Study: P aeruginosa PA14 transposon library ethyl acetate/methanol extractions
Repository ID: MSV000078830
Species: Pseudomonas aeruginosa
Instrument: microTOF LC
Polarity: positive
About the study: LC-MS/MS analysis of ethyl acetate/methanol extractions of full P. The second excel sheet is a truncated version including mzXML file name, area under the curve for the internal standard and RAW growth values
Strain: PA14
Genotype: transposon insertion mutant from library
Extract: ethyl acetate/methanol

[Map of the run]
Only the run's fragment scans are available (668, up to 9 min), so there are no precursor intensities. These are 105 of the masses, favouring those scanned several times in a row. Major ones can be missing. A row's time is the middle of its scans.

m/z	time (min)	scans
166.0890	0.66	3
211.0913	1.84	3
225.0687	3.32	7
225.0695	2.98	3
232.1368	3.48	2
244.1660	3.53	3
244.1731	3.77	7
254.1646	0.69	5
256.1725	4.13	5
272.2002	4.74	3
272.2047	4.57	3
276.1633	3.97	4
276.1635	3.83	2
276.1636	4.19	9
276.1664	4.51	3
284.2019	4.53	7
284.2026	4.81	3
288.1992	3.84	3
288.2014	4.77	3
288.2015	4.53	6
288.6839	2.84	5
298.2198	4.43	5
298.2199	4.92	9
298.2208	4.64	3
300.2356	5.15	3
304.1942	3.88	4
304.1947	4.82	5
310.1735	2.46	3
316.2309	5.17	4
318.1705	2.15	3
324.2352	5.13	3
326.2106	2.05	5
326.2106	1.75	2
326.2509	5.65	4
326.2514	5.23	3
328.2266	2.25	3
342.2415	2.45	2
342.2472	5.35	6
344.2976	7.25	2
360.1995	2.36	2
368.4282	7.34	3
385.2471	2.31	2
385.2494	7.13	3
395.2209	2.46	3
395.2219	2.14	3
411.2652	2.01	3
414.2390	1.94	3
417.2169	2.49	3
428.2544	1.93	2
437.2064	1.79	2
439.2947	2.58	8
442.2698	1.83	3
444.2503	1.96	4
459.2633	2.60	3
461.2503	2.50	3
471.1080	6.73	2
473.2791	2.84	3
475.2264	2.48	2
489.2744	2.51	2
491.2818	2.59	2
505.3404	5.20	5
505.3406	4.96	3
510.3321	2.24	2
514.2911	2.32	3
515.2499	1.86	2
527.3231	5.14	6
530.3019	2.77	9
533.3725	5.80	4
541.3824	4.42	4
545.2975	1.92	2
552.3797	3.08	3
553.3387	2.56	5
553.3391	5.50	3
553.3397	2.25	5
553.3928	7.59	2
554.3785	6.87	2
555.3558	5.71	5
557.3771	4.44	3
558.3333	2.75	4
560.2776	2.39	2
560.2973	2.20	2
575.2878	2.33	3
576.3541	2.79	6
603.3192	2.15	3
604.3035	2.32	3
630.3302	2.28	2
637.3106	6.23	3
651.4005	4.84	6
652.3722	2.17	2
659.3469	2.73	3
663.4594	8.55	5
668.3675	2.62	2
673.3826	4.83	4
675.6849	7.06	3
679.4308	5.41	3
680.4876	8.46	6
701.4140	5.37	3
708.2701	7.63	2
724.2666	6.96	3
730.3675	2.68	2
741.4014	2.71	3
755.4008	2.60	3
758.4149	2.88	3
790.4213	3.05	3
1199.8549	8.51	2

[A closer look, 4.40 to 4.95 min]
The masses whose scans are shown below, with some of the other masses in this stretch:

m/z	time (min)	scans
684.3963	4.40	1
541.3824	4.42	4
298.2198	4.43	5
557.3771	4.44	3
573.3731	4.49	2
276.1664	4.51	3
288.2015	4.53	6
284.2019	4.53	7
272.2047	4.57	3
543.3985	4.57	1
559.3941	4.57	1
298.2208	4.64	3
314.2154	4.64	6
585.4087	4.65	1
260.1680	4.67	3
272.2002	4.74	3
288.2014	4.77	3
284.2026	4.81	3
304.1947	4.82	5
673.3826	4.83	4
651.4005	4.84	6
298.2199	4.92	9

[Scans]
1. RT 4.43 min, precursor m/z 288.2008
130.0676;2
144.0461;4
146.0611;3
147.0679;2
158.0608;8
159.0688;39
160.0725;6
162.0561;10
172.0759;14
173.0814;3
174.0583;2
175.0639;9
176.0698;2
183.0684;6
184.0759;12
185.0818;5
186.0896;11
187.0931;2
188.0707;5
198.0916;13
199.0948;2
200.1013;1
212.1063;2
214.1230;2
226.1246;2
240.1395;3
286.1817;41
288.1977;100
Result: Tentative composition C18H26NO2+.
Fragment ions:
- 288.1977: C18H26NO2+ precursor
- 240.1395: C16H18NO+
- 226.1246: C15H16NO+
- 188.0707: C11H10NO2+
- 186.0896: C12H12NO+
- 172.0759: C11H10NO+
- 162.0561: C9H8NO2+
- 158.0608: C10H8NO+
- 146.0611: C9H8NO+
- 144.0461: C9H6NO+

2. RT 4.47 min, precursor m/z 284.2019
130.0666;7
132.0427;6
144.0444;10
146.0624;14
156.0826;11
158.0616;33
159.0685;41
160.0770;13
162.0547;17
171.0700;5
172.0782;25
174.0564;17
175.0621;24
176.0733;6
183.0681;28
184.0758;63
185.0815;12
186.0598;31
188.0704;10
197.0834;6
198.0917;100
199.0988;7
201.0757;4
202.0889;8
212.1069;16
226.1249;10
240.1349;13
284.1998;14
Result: Likely calcium adduct ion: CaC15H32O2+.

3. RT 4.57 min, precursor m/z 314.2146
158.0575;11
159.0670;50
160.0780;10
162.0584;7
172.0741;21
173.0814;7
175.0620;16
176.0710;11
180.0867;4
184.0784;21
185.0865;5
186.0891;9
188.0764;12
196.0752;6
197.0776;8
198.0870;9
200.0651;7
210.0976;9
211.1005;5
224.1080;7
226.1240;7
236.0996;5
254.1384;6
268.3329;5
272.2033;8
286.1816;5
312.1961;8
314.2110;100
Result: Ion C20H28NO2+, likely [M+H]+ of C20H27NO2; structure open.

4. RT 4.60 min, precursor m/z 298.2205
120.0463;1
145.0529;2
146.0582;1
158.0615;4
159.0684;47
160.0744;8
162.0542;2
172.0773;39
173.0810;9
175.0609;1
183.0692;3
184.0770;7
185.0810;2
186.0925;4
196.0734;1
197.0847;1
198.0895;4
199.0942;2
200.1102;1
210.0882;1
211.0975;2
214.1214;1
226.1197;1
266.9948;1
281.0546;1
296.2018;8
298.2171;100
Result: Tentatively CCCCCCCCC=CCc1cc(=O)c2ccccc2[nH]1 or a related isomer (C20H27NO, [M+H]+). Likely class: Quinolines and derivatives.
Fragment ions:
- 298.2171: C20H28NO+ precursor
- 198.0895: C13H12NO+
- 186.0925: C12H12NO+
- 184.0770: C12H10NO+
- 172.0773: C11H10NO+
- 158.0615: C10H8NO+

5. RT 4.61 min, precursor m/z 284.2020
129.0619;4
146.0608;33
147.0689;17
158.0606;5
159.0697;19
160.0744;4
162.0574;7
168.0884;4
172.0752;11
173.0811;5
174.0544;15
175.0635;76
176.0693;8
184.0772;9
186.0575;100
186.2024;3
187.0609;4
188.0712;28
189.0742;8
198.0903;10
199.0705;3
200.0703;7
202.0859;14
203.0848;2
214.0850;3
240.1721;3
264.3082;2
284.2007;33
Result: Likely calcium adduct ion: CaC13H30N3O+.

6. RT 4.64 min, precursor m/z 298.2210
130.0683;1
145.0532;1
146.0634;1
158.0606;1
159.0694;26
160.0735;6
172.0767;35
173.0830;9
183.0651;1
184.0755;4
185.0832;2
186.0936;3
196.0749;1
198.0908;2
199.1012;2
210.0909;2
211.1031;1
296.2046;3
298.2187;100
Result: Tentatively CCCCCCCCC=CCc1cc(=O)c2ccccc2[nH]1 or a related isomer (C20H27NO, [M+H]+). Likely class: Quinolines and derivatives.
Fragment ions:
- 298.2187: C20H28NO+ precursor
- 198.0908: C13H12NO+
- 184.0755: C12H10NO+
- 172.0767: C11H10NO+

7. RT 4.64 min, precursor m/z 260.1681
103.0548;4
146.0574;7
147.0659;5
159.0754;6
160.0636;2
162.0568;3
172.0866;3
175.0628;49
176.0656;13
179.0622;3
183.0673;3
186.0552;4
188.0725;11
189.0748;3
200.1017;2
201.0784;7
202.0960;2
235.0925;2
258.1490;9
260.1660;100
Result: Ion C16H22NO2+, likely [M+H]+ of C16H21NO2; structure open.
Possible structures for C16H21NO2 [M+H]+ (probability):
- 2-heptyl-3-hydroxy-4(1H)-Quinolone, CCCCCCCc1nc2ccccc2c(O)c1O (0.25)
- something else (0.75)
Fragment ions:
- 260.1660: C16H22NO2+ precursor
- 188.0725: C11H10NO2+ (loss of C5H12)
- 162.0568: C9H8NO2+ (loss of C7H14)
- 103.0548: C8H7+

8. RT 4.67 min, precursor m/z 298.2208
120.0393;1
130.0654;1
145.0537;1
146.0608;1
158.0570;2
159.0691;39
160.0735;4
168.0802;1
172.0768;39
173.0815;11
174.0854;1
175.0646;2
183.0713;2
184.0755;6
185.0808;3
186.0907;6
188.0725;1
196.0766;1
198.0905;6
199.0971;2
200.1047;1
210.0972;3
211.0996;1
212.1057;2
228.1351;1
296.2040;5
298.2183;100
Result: Tentative composition C20H28NO+. A better scan would help confirm this.
Fragment ions:
- 298.2183: C20H28NO+ precursor
- 212.1057: C14H14NO+ (loss of C6H14)
- 198.0905: C13H12NO+
- 186.0907: C12H12NO+
- 184.0755: C12H10NO+
- 172.0768: C11H10NO+

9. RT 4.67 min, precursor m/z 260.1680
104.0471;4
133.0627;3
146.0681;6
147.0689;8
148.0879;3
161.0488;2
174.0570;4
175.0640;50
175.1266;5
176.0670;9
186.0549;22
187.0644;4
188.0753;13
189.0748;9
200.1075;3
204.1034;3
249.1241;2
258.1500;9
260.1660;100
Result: Tentatively 2-heptyl-3-hydroxy-4(1H)-Quinolone, CCCCCCCc1nc2ccccc2c(O)c1O (C16H21NO2, [M+H]+).

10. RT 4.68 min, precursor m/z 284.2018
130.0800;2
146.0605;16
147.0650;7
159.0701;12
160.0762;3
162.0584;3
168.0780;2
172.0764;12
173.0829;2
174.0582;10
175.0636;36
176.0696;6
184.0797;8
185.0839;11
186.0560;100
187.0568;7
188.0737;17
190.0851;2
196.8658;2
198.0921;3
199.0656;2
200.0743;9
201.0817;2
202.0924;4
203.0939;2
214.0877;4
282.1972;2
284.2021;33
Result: Likely calcium adduct ion: CaC13H30N3O+.

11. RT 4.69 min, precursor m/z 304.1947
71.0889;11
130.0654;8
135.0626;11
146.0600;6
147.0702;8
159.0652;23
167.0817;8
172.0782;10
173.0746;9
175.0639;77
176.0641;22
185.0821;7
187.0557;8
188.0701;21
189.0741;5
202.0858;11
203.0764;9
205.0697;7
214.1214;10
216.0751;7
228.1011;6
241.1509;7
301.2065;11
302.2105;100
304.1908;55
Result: Tentative composition C18H26NO3+. A better scan would help confirm this.

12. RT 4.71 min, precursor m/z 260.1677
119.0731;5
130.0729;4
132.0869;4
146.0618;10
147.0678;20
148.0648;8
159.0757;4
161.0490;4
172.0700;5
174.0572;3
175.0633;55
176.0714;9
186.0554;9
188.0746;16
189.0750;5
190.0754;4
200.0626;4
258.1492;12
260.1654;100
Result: Ion C16H22NO2+, likely [M+H]+ of C16H21NO2; structure open.
Possible structures for C16H21NO2 [M+H]+ (probability):
- 2-heptyl-3-hydroxy-4(1H)-Quinolone, CCCCCCCc1nc2ccccc2c(O)c1O (0.24)
- something else (0.76)
Fragment ions:
- 260.1654: C16H22NO2+ precursor
- 176.0714: C10H10NO2+ (loss of C6H12)
- 146.0618: C9H8NO+

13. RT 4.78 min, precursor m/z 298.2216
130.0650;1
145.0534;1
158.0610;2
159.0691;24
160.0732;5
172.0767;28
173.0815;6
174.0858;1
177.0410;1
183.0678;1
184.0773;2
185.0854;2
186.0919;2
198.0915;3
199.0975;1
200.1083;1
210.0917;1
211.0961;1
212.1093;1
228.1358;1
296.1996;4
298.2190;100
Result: Tentatively CCCCCCCCC=CCc1cc(=O)c2ccccc2[nH]1 or a related isomer (C20H27NO, [M+H]+).
Fragment ions:
- 298.2190: C20H28NO+ precursor
- 198.0915: C13H12NO+
- 186.0919: C12H12NO+
- 184.0773: C12H10NO+
- 172.0767: C11H10NO+
- 158.0610: C10H8NO+

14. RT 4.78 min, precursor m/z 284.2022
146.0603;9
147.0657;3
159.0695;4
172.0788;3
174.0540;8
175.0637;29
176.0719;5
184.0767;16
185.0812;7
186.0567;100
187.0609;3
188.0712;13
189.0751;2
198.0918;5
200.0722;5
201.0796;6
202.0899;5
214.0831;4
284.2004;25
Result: Likely calcium adduct ion: CaC13H30N3O+.

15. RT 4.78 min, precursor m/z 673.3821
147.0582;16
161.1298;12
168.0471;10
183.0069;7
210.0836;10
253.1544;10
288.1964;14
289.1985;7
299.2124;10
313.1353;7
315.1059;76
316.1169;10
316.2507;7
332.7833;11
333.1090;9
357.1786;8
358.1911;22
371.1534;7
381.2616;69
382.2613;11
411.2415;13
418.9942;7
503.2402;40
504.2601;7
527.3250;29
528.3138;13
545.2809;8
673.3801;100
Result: Tentative composition C32H58NaO13+. A better scan would help confirm this.
Possible structures for C32H58O13 [M+Na]+ (probability):
- Rha-Rha-C10-C10, CCCCCCCC(CC(=O)O)OC(=O)CC(CCCCCCC)OC1OC(C)C(O)C(O)C1OC1OC(C)C(O)C(O)C1O (0.28)
- CCCCCCCC(CC(=O)O)OC(=O)CC(CCCCCCC)OC1OC(C)C(O)C(OC2OC(C)C(O)C(O)C2O)C1O (0.04)
- CC1OC(OC2C(OCCCCCCCCCC(=O)OCCCCCCCCCC(=O)O)OC(C)C(O)C2O)C(O)C(O)C1O (0.04)
- something else (0.64)
Fragment ions:
- 673.3801: C32H58NaO13+ precursor
- 503.2402: C22H40NaO11+
- 411.2415: C22H35O7+
- 371.1534: C14H27O11+
- 289.1985: C15H29O5+

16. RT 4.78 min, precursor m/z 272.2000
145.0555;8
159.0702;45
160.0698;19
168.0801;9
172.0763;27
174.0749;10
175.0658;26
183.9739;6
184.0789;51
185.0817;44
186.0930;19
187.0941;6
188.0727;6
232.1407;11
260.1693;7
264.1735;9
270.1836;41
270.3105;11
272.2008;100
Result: Tentative composition C18H26NO+. A better scan would help confirm this.

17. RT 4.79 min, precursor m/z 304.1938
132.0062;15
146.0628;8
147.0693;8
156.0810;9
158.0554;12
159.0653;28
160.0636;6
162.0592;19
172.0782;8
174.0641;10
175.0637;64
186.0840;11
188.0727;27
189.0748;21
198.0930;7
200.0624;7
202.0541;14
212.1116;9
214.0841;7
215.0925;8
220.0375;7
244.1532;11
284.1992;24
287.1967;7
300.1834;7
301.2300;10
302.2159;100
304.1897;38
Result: Tentative composition C18H26NO3+. A better scan would help confirm this. Much of the strong signal is not assigned to this ion.

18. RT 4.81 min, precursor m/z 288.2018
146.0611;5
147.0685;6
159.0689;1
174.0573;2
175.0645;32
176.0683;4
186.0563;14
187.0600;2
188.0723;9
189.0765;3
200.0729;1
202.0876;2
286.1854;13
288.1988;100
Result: Likely calcium adduct ion: CaC17H30N+.

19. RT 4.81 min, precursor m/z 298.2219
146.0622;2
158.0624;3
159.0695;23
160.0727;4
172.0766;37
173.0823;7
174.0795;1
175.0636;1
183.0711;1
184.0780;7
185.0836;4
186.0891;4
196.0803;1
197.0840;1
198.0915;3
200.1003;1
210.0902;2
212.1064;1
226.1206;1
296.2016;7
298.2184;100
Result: Tentatively CCCCCCCCC=CCc1cc(=O)c2ccccc2[nH]1 or a related isomer (C20H27NO, [M+H]+). Likely class: Quinolines and derivatives.
Fragment ions:
- 298.2184: C20H28NO+ precursor
- 198.0915: C13H12NO+
- 172.0766: C11H10NO+

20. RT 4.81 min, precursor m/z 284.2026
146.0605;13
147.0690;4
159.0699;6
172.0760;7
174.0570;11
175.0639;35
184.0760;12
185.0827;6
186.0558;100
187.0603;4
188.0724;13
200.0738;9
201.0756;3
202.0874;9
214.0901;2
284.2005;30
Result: Tentative composition C19H26NO+. A better scan would help confirm this. Much of the strong signal is not assigned to this ion.

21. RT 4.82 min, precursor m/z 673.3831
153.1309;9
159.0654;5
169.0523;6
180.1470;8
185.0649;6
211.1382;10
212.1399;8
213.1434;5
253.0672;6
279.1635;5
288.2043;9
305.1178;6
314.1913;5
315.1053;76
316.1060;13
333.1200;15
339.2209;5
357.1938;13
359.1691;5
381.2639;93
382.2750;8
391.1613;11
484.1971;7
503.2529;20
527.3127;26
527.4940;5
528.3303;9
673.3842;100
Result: Tentatively Rha-Rha-C10-C10, CCCCCCCC(CC(=O)O)OC(=O)CC(CCCCCCC)OC1OC(C)C(O)C(O)C1OC1OC(C)C(O)C(O)C1O or a related isomer (C32H58O13, [M+Na]+). Likely class: Fatty Acyls.
Fragment ions:
- 673.3842: C32H58NaO13+ precursor
- 527.3127: C26H48NaO9+
- 503.2529: C24H39O11+
- 357.1938: C18H29O7+
- 333.1200: C14H21O9+
- 185.0649: C5H13O7+
- 159.0654: C7H11O4+

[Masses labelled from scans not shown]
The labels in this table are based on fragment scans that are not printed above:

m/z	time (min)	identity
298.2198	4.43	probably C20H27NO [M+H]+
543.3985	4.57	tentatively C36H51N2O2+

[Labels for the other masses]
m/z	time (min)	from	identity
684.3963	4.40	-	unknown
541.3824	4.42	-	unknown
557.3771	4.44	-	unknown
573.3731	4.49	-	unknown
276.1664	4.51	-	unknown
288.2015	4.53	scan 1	tentatively C18H26NO2+
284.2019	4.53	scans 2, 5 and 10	probably a calcium adduct ion
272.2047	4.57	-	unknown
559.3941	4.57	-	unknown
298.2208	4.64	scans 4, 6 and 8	tentatively CCCCCCCCC=CCc1cc(=O)c2ccccc2[nH]1 or an isomer, C20H27NO [M+H]+
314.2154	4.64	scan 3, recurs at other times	probably C20H27NO2 [M+H]+ (perhaps background, or a peak's tail)
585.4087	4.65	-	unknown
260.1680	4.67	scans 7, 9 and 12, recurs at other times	tentatively 2-heptyl-3-hydroxy-4(1H)-Quinolone, C16H21NO2 [M+H]+ (perhaps background, or a peak's tail)
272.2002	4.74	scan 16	tentatively C18H26NO+
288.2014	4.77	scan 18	probably a calcium adduct ion
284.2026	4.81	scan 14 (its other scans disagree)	probably a calcium adduct ion
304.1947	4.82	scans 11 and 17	tentatively C18H26NO3+
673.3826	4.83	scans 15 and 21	tentatively Rha-Rha-C10-C10 or an isomer, C32H58O13 [M+Na]+
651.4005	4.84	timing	probably [M+H]+ of the molecule that gives 673.3826 (tentatively Rha-Rha-C10-C10 or an isomer)
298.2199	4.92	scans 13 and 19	tentatively CCCCCCCCC=CCc1cc(=O)c2ccccc2[nH]1 or an isomer, C20H27NO [M+H]+

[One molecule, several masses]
- At 4.83 min, 2 masses probably come from one molecule, tentatively Rha-Rha-C10-C10 or an isomer (C32H58O13): 673.3826 [M+Na]+ and 651.4005 [M+H]+.